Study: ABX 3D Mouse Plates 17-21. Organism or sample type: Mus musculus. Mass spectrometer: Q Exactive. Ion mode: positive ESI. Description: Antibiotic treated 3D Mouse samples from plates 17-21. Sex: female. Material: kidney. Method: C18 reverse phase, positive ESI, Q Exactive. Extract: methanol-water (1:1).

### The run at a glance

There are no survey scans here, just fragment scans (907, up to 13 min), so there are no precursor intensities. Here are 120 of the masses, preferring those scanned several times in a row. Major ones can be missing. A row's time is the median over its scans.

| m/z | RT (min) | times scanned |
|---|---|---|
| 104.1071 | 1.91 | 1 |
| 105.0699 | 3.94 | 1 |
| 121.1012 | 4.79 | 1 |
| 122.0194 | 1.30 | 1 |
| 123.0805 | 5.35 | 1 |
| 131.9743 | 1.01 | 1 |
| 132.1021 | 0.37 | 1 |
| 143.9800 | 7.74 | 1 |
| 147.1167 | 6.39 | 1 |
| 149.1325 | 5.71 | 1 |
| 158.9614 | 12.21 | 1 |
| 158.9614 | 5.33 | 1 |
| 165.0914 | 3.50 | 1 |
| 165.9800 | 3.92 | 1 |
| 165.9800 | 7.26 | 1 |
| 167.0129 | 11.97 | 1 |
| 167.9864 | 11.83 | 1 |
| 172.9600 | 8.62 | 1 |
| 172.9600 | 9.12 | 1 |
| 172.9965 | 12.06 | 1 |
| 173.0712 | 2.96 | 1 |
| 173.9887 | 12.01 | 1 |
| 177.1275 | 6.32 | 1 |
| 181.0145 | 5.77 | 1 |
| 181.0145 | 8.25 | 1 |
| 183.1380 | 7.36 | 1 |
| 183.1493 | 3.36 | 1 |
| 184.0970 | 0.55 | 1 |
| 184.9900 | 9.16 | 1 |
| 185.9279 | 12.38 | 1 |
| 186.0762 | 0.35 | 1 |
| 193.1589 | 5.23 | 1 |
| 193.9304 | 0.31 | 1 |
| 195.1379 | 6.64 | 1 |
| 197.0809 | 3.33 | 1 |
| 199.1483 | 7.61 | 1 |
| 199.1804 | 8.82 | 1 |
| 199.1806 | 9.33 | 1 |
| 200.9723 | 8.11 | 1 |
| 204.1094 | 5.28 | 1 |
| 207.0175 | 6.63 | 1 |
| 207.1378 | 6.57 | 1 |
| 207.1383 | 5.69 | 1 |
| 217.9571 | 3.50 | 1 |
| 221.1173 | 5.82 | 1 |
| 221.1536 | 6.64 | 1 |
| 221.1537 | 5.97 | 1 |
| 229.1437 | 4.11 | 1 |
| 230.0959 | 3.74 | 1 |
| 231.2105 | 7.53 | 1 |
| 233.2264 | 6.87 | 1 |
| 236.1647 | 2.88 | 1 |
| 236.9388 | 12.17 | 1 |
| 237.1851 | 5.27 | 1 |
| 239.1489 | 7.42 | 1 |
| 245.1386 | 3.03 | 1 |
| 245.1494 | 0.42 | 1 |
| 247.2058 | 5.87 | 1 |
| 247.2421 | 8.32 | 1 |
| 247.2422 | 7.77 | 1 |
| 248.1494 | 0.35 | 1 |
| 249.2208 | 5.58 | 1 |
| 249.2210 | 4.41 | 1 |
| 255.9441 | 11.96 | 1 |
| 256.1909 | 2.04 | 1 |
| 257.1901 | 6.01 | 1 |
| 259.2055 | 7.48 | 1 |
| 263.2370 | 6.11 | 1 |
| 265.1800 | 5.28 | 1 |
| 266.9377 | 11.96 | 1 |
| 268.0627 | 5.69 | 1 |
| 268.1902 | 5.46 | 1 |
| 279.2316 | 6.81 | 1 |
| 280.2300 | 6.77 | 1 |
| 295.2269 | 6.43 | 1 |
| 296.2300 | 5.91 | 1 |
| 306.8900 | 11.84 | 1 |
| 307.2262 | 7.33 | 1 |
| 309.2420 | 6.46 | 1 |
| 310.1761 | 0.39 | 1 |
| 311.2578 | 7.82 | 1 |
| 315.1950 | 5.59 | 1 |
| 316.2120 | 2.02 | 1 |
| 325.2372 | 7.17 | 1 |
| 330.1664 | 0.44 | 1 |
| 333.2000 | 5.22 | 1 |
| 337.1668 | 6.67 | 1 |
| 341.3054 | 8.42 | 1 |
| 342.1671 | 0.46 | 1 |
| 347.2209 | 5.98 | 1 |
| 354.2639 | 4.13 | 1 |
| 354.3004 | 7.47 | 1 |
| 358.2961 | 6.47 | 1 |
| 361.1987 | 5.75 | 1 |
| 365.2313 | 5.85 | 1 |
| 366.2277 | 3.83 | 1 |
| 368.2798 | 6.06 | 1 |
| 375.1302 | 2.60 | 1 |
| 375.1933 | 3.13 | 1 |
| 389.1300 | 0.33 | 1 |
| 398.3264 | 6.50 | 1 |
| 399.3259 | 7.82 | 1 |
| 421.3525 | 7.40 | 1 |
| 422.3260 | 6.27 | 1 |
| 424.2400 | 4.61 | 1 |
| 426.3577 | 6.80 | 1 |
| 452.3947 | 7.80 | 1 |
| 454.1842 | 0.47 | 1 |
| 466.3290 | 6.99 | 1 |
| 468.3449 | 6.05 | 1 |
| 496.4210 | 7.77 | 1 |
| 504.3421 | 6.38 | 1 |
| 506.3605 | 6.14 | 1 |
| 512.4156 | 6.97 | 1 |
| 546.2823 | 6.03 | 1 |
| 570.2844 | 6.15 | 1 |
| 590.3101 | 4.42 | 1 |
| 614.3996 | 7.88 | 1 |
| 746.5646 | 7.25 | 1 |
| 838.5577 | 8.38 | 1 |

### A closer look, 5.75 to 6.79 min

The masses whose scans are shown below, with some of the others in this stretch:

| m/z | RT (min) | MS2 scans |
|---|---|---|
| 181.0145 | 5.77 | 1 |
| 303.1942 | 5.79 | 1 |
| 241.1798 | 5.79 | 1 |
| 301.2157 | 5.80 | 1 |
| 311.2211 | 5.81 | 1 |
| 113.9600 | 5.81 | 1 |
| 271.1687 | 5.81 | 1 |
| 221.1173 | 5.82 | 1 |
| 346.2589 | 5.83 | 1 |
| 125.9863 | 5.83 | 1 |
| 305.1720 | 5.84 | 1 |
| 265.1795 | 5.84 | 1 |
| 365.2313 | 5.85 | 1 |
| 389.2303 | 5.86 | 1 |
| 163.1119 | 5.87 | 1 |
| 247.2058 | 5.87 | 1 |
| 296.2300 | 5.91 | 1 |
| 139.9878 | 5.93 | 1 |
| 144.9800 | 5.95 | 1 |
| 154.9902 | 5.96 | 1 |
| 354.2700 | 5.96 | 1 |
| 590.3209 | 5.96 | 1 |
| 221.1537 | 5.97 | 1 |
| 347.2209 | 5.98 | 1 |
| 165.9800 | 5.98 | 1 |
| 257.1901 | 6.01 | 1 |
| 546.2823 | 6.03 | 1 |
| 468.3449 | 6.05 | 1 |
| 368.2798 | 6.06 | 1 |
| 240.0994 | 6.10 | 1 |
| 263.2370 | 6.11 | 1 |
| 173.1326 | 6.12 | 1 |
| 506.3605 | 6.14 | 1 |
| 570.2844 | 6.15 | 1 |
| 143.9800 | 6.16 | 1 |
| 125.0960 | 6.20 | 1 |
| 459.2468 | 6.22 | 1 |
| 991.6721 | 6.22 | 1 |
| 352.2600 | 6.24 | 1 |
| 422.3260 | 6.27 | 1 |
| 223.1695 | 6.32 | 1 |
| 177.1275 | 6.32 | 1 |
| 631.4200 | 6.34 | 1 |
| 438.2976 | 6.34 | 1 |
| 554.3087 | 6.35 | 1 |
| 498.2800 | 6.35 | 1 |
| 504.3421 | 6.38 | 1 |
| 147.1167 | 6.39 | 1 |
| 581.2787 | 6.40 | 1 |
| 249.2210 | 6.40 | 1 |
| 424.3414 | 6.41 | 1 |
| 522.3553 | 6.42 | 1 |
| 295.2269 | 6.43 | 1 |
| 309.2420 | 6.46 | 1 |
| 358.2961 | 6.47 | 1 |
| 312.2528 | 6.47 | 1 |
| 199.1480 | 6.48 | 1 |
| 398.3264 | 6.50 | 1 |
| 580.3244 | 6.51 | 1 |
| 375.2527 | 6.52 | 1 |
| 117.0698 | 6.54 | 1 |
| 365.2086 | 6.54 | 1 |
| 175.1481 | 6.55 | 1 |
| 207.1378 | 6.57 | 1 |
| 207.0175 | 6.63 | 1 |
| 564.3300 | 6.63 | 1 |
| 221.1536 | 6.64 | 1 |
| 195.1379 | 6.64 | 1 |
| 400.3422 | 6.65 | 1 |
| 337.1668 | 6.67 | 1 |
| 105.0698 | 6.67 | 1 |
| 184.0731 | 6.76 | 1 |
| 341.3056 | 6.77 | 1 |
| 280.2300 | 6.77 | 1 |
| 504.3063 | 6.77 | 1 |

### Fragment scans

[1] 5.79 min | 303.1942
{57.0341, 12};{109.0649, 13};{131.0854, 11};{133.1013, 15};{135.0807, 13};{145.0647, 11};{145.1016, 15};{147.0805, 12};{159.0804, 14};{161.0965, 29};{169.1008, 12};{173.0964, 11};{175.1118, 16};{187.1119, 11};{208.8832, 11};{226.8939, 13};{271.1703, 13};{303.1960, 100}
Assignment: Tentative composition C19H27O3+.
Peaks:
  303.1960 precursor
  271.1703 C18H23O2+ (loss of CH4O)
  187.1119 C13H15O+ (loss of C6H12O2)
  175.1118 C12H15O+ (loss of C7H12O2)
  173.0964 C12H13O+ (loss of C7H14O2)
  169.1008 C13H13+ (loss of C6H14O3)
  161.0965 C11H13O+ (loss of C8H14O2)
  159.0804 C11H11O+ (loss of C8H16O2)
  147.0805 C10H11O+ (loss of C9H16O2)
  145.1016 C11H13+ (loss of C8H14O3)
  145.0647 C10H9O+ (loss of C9H18O2)
  135.0807 C9H11O+ (loss of C10H16O2)
  133.1013 C10H13+ (loss of C9H14O3)
  131.0854 C10H11+ (loss of C9H16O3)
  109.0649 C7H9O+ (loss of C12H18O2)
  57.0341 C3H5O+

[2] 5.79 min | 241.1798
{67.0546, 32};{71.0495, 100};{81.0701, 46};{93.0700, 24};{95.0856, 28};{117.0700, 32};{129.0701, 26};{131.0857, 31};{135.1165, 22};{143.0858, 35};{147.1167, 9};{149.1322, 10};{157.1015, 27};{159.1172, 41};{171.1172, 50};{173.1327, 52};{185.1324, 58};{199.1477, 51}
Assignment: Tentative composition C14H25O3+.
Peaks:
  173.1327 C13H17+
  171.1172 C13H15+
  159.1172 C12H15+
  157.1015 C12H13+
  149.1322 C11H17+ (loss of C3H8O3)
  147.1167 C11H15+
  143.0858 C11H11+
  135.1165 C10H15+ (loss of C4H10O3)
  131.0857 C10H11+
  129.0701 C10H9+
  117.0700 C9H9+
  95.0856 C7H11+ (loss of C7H14O3)
  93.0700 C7H9+ (loss of C7H16O3)
  81.0701 C6H9+ (loss of C8H16O3)
  71.0495 C4H7O+ (loss of C10H18O2)
  67.0546 C5H7+ (loss of C9H18O3)

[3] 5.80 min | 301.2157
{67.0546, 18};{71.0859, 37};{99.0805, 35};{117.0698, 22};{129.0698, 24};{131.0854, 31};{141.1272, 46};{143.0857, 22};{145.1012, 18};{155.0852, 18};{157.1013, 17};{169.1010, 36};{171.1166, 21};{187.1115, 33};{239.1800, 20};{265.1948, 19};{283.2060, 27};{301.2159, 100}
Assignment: Ion formula C20H29O2+; adduct and structure open.
Peaks:
  301.2159 precursor
  283.2060 C20H27O+ (loss of H2O)
  265.1948 C20H25+ (loss of 2 H2O)
  239.1800 C18H23+ (loss of C2H6O2)
  187.1115 C13H15O+ (loss of C7H14O)
  171.1166 C13H15+ (loss of C7H14O2)
  169.1010 C13H13+ (loss of C7H16O2)
  157.1013 C12H13+ (loss of C8H16O2)
  155.0852 C12H11+ (loss of C8H18O2)
  145.1012 C11H13+ (loss of C9H16O2)
  143.0857 C11H11+ (loss of C9H18O2)
  141.1272 C9H17O+ (loss of C11H12O)
  131.0854 C10H11+ (loss of C10H18O2)
  129.0698 C10H9+ (loss of C10H20O2)
  117.0698 C9H9+ (loss of C11H20O2)
  99.0805 C6H11O+
  71.0859 C5H11+
  67.0546 C5H7+

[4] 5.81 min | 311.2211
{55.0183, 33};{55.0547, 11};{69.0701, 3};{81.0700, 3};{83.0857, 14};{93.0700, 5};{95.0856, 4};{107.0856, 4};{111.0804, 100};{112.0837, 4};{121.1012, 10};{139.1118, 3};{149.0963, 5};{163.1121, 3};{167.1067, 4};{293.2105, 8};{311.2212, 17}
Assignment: Ion formula C18H31O4+; adduct and structure open.
Peaks:
  311.2212 precursor
  293.2105 C18H29O3+ (loss of H2O)
  167.1067 C10H15O2+ (loss of C8H16O2)
  149.0963 C10H13O+ (loss of C8H18O3)
  121.1012 C9H13+ (loss of C9H18O4)
  111.0804 C7H11O+
  95.0856 C7H11+
  93.0700 C7H9+
  83.0857 C6H11+
  55.0547 C4H7+
  55.0183 C3H3O+

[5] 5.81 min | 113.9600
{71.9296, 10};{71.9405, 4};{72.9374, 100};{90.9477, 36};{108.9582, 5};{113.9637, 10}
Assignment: Likely inorganic or metal-containing ion.

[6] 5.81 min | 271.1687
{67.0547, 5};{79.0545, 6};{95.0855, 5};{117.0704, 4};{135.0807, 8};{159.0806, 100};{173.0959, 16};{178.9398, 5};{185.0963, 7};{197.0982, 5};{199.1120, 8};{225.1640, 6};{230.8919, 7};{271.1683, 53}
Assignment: Ion formula C18H23O2+; adduct and structure open.
Peaks:
  271.1683 precursor
  225.1640 C17H21+ (loss of CH2O2)
  199.1120 C14H15O+ (loss of C4H8O)
  185.0963 C13H13O+ (loss of C5H10O)
  173.0959 C12H13O+ (loss of C6H10O)
  159.0806 C11H11O+ (loss of C7H12O)
  135.0807 C9H11O+ (loss of C9H12O)
  95.0855 C7H11+ (loss of C11H12O2)
  79.0545 C6H7+ (loss of C12H16O2)
  67.0547 C5H7+

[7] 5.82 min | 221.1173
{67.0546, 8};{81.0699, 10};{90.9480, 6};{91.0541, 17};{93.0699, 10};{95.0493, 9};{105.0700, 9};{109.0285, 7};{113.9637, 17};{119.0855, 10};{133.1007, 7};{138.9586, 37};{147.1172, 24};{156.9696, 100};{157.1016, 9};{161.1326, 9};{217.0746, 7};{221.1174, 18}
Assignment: Tentative composition C13H17O3+. Much of the strong signal is not assigned to this ion.

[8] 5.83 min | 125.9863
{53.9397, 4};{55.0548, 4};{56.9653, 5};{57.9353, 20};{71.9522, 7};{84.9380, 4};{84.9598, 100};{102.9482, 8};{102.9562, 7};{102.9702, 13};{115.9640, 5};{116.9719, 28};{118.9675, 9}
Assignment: Likely inorganic or metal-containing ion.

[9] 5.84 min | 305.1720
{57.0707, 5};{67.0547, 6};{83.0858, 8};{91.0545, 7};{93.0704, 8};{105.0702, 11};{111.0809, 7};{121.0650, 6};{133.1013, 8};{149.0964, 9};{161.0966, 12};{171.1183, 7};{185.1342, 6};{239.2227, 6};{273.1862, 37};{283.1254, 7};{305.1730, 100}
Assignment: C16H26NaO4+; most likely C16H26O4 as [M+Na]+. No structure assigned. This scan alone may not settle the call.
Peaks:
  305.1730 precursor
  161.0966 C11H13O+
  149.0964 C10H13O+ (loss of C6H13NaO3)
  133.1013 C10H13+ (loss of C6H13NaO4)
  121.0650 C8H9O+ (loss of C8H17NaO3)
  111.0809 C7H11O+ (loss of C9H15NaO3)
  105.0702 C8H9+
  93.0704 C7H9+
  91.0545 C7H7+
  83.0858 C6H11+
  67.0547 C5H7+
  57.0707 C4H9+

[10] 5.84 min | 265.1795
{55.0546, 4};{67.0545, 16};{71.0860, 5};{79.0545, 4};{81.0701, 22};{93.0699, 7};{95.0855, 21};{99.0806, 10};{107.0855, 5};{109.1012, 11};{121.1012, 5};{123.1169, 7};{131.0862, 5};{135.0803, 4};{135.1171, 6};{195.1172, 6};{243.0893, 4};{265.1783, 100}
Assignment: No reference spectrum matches. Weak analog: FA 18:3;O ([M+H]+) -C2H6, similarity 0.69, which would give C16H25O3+. Formula candidates: C16H25O3+ 0.84. Assuming C16H25O3+: assigned product ions: 195.1172 C15H15+, 135.1171 C10H15+, 135.0803 C9H11O+, 131.0862 C10H11+, 123.1169 C9H15+, 121.1012 C9H13+, 109.1012 C8H13+, 107.0855 C8H11+, 99.0806 C6H11O+, 95.0855 C7H11+, 93.0699 C7H9+, 81.0701 C6H9+, 79.0545 C6H7+, 71.0860 C5H11+, 67.0545 C5H7+, 55.0546 C4H7+.

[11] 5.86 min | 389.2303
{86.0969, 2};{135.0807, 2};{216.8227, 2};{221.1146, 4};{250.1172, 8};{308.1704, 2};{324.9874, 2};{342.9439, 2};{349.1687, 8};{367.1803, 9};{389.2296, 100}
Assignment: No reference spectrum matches. No formula scored well. Small ions: 135.0807 C9H11O+, 86.0969 C5H12N+. Often a marker: 86.0969 (leucine or isoleucine immonium); isomers are possible.

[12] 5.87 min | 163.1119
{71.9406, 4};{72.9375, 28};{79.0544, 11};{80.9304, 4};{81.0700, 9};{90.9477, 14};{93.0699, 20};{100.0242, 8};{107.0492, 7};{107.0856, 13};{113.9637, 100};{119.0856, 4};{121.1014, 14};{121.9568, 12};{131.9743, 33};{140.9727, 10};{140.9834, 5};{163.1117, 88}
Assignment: Tentative composition C11H15O+. Much of the strong signal is not assigned to this ion.

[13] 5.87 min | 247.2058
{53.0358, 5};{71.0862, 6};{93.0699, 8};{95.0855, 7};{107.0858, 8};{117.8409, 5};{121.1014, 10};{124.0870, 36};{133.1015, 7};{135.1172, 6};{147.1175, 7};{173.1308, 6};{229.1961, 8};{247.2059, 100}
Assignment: Ion formula C17H27O+; adduct and structure open.
Peaks:
  247.2059 precursor
  229.1961 C17H25+ (loss of H2O)
  147.1175 C11H15+ (loss of C6H12O)
  135.1172 C10H15+ (loss of C7H12O)
  133.1015 C10H13+ (loss of C7H14O)
  121.1014 C9H13+ (loss of C8H14O)
  107.0858 C8H11+ (loss of C9H16O)
  95.0855 C7H11+ (loss of C10H16O)
  93.0699 C7H9+ (loss of C10H18O)
  71.0862 C5H11+ (loss of C12H16O)

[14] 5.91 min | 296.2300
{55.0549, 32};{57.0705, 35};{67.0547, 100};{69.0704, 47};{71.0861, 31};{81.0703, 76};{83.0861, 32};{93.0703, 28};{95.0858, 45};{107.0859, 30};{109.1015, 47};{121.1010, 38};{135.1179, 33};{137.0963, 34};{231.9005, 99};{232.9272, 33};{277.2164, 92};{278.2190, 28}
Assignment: Tentative composition C18H31O3+. The selected precursor is its M+1 isotope peak.

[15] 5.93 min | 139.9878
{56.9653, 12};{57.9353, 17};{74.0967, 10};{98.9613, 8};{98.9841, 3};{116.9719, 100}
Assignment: Likely inorganic or metal-containing ion.

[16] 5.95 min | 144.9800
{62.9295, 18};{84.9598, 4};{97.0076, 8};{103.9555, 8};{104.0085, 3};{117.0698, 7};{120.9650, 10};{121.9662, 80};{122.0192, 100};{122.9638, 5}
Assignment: Likely inorganic or metal-containing ion.

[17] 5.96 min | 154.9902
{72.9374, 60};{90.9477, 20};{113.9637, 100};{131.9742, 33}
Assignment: Likely inorganic or metal-containing ion.

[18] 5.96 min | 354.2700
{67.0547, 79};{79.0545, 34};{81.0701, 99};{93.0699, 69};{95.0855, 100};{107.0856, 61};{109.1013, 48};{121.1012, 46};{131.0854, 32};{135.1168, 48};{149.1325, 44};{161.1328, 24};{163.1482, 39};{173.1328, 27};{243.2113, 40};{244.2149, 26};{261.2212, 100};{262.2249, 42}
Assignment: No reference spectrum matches. No formula scored well. Small ions: 149.1325 C11H17+, 135.1168 C10H15+, 131.0854 C10H11+, 121.1012 C9H13+, 109.1013 C8H13+, 107.0856 C8H11+, 95.0855 C7H11+, 93.0699 C7H9+, 81.0701 C6H9+, 79.0545 C6H7+, 67.0547 C5H7+.

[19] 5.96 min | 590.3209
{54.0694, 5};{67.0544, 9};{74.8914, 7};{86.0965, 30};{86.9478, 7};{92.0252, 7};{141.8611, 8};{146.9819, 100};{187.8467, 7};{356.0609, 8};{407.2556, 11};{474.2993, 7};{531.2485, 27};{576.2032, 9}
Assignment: Tentatively the lipid LPC 22:6 (C30H50NO7P, [M+Na]+). This scan alone may not settle the call.
Peaks:
  531.2485 C27H41NaO7P+ (loss of C3H9N)
  146.9819 C2H5NaO4P+
  86.0965 C5H12N+
  67.0544 C5H7+

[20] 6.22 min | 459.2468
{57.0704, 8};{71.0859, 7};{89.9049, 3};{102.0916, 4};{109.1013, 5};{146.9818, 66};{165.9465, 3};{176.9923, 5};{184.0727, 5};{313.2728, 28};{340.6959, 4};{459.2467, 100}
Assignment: Tentative composition C21H41NaO7P+.
Candidates for C21H41O7P [M+Na]+, with the chance of each:
  CCCCCCCCCCCCCCCC(=O)OCC(O)COP1(=O)OCCO1 (in silico): 0.12
  something else: 0.88
Peaks:
  459.2467 precursor
  313.2728 C19H37O3+ (loss of C2H4NaO4P)
  176.9923 C3H7NaO5P+
  146.9818 C2H5NaO4P+
  109.1013 C8H13+
  71.0859 C5H11+
  57.0704 C4H9+

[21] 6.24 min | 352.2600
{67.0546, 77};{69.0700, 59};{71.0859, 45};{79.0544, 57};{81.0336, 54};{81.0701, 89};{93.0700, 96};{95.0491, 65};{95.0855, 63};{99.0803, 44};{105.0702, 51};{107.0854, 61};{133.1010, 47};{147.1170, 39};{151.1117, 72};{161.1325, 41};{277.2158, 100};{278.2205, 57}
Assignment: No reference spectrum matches. Formula candidates: C19H34N3O3+ 0.40. Small ions: 161.1325 C12H17+, 151.1117 C10H15O+, 147.1170 C11H15+, 133.1010 C10H13+, 107.0854 C8H11+, 105.0702 C8H9+, 99.0803 C6H11O+, 95.0855 C7H11+, 95.0491 C6H7O+, 93.0700 C7H9+, 81.0701 C6H9+, 81.0336 C5H5O+, 79.0544 C6H7+, 71.0859 C5H11+, 69.0700 C5H9+, 67.0546 C5H7+.

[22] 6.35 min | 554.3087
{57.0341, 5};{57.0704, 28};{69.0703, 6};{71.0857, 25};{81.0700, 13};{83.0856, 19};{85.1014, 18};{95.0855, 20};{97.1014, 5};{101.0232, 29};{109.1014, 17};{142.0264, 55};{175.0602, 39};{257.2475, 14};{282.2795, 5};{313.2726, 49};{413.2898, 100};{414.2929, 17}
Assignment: Likely the lipid PE 20:1;O2 (C25H48NO10P, [M+H]+).
Peaks:
  413.2898 C23H41O6+ (loss of C2H8NO4P)
  313.2726 C19H37O3+
  282.2795 C18H36NO+
  257.2475 C16H33O2+
  175.0602 C7H11O5+
  142.0264 C2H9NO4P+
  109.1014 C8H13+
  101.0232 C4H5O3+
  97.1014 C7H13+
  95.0855 C7H11+
  85.1014 C6H13+
  83.0856 C6H11+
  81.0700 C6H9+
  71.0857 C5H11+
  69.0703 C5H9+
  57.0704 C4H9+
  57.0341 C3H5O+

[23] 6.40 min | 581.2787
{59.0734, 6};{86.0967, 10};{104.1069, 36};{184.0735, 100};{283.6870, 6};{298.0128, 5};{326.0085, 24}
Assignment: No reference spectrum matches. No formula scored well. Small ions: 104.1069 C5H14NO+, 86.0967 C5H12N+. Often a marker: 104.1069 (choline); isomers are possible.

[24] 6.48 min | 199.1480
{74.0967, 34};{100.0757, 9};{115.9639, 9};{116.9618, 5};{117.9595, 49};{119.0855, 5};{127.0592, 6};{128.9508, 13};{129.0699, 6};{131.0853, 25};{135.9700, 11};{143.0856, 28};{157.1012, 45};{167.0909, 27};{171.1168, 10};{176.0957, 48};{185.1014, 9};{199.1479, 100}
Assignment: Ion formula C15H19+; adduct and structure open. This scan alone may not settle the call.

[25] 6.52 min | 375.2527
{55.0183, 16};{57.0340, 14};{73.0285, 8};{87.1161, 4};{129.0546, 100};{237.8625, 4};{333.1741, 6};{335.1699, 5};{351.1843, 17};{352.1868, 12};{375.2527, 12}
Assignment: Tentatively the lipid MG 20:5;O (C23H36O5, [M+H-H2O]+). This scan alone may not settle the call.
Peaks:
  375.2527 precursor
  129.0546 C6H9O3+
  73.0285 C3H5O2+
  57.0340 C3H5O+
  55.0183 C3H3O+

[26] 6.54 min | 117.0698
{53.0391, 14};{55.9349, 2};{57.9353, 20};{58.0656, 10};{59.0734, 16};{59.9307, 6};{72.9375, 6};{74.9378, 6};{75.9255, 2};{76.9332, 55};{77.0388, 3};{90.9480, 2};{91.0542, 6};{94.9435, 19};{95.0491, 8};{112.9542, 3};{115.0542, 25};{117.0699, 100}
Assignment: Tentative composition C9H9+. May be an in-source fragment.

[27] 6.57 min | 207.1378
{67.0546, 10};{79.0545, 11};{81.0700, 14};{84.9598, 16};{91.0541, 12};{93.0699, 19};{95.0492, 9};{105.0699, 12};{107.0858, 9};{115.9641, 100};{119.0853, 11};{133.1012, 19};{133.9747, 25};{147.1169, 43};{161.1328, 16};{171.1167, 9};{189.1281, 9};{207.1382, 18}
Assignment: Tentative composition C13H19O2+.
Peaks:
  207.1382 precursor
  189.1281 C13H17O+ (loss of H2O)
  171.1167 C13H15+ (loss of 2 H2O)
  161.1328 C12H17+ (loss of CH2O2)
  147.1169 C11H15+ (loss of C2H4O2)
  133.1012 C10H13+ (loss of C3H6O2)
  119.0853 C9H11+ (loss of C4H8O2)
  107.0858 C8H11+ (loss of C5H8O2)
  105.0699 C8H9+ (loss of C5H10O2)
  95.0492 C6H7O+ (loss of C7H12O)
  93.0699 C7H9+ (loss of C6H10O2)
  91.0541 C7H7+ (loss of C6H12O2)
  81.0700 C6H9+ (loss of C7H10O2)
  79.0545 C6H7+ (loss of C7H12O2)
  67.0546 C5H7+ (loss of C8H12O2)

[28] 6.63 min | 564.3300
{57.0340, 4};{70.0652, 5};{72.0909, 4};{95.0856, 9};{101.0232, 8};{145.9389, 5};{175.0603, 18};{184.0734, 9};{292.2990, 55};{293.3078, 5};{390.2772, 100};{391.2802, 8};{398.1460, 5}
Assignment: Tentatively the lipid PE 22:2;O (C27H50NO9P, [M+H]+). This scan alone may not settle the call.
Peaks:
  390.2772 C20H41NO4P+ (loss of C7H10O5)
  292.2990 C20H38N+
  184.0734 C5H15NO4P+
  175.0603 C7H11O5+
  101.0232 C4H5O3+
  95.0856 C7H11+
  70.0652 C4H8N+

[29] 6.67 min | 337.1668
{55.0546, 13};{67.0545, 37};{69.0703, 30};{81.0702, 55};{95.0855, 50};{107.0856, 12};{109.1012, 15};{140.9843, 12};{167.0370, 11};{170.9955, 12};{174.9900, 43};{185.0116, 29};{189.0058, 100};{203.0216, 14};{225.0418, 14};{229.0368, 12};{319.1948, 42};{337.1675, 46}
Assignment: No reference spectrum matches. No formula scored well. Small ions: 109.1012 C8H13+, 107.0856 C8H11+, 95.0855 C7H11+, 81.0702 C6H9+, 69.0703 C5H9+, 67.0545 C5H7+, 55.0546 C4H7+.

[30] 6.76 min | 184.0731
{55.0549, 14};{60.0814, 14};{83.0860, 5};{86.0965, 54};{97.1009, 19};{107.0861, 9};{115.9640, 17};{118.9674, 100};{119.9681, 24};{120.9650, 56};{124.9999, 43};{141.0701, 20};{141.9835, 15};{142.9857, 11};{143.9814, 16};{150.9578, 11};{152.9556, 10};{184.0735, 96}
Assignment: Ion formula C5H15NO4P+; adduct and structure open. Much of the strong signal is not assigned to this ion.

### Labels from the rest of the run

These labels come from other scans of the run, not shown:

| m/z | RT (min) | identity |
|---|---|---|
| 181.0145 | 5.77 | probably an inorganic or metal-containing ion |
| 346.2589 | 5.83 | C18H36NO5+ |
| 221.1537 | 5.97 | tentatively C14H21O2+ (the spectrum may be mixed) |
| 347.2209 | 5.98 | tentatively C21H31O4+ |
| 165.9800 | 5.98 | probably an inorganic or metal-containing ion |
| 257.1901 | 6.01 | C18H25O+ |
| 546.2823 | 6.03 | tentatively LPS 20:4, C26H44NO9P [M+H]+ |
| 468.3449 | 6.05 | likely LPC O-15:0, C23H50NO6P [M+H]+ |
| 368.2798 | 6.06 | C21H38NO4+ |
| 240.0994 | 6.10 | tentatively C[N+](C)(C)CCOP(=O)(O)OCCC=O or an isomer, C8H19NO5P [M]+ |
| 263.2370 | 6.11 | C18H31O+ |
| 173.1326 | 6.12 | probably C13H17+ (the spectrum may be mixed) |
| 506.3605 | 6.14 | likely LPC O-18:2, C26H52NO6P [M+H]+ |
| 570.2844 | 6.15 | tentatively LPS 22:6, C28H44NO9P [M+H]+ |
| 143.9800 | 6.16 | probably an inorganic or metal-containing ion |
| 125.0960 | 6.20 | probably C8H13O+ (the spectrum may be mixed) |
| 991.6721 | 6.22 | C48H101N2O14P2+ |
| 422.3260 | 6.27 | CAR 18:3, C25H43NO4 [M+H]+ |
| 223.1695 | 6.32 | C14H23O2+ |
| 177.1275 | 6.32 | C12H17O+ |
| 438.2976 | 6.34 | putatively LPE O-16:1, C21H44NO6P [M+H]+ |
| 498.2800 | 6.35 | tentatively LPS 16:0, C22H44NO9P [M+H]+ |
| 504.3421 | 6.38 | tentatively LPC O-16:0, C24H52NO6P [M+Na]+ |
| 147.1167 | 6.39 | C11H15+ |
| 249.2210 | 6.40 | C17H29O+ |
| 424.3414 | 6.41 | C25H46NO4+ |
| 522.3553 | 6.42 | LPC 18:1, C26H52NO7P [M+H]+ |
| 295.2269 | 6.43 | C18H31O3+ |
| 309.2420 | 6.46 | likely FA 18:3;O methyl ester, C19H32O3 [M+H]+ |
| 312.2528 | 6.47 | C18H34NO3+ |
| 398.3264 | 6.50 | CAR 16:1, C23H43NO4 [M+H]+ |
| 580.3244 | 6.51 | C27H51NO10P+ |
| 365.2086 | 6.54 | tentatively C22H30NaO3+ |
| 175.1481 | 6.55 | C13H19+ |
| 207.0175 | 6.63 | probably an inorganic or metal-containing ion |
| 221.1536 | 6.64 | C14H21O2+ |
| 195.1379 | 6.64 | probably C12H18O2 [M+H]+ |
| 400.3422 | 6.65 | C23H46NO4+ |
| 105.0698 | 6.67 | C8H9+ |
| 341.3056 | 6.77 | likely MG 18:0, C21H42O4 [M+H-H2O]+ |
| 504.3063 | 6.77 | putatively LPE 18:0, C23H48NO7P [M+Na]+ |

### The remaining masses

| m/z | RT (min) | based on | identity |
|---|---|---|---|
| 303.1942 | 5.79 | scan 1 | tentatively C19H27O3+ |
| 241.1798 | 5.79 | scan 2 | tentatively C14H25O3+ |
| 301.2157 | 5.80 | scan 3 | C20H29O2+ |
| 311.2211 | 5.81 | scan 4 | C18H31O4+ |
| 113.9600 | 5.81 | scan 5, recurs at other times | probably an inorganic or metal-containing ion (perhaps background, or a peak's tail) |
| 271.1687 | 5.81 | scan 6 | C18H23O2+ |
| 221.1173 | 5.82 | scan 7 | tentatively C13H17O3+ (the spectrum may be mixed) |
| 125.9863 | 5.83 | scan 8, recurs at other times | probably an inorganic or metal-containing ion (perhaps background, or a peak's tail) |
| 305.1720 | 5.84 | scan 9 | probably C16H26O4 [M+Na]+ |
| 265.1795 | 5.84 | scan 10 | unknown |
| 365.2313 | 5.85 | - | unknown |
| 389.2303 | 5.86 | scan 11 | unknown |
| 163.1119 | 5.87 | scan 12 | tentatively C11H15O+ (the spectrum may be mixed) |
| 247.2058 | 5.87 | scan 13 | C17H27O+ |
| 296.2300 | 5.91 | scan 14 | perhaps an isotope peak of C18H31O3+ |
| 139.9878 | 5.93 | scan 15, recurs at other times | probably an inorganic or metal-containing ion (perhaps background, or a peak's tail) |
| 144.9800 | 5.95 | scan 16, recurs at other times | probably an inorganic or metal-containing ion (perhaps background, or a peak's tail) |
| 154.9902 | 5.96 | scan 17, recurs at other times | probably an inorganic or metal-containing ion (perhaps background, or a peak's tail) |
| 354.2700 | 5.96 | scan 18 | unknown |
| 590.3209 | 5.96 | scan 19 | tentatively LPC 22:6, C30H50NO7P [M+Na]+ |
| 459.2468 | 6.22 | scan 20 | tentatively C21H41NaO7P+ |
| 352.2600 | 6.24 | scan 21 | unknown |
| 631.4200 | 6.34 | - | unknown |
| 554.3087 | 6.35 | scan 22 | likely PE 20:1;O2, C25H48NO10P [M+H]+ |
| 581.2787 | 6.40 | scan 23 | unknown |
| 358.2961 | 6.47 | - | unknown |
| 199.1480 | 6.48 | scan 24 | probably C15H19+ |
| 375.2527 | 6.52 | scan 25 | tentatively MG 20:5;O, C23H36O5 [M+H-H2O]+ |
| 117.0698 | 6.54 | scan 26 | tentatively C9H9+ |
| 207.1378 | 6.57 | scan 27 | tentatively C13H19O2+ |
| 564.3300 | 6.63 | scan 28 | tentatively PE 22:2;O, C27H50NO9P [M+H]+ |
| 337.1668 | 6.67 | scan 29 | unknown |
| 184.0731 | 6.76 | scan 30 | probably C5H15NO4P+ (the spectrum may be mixed) |
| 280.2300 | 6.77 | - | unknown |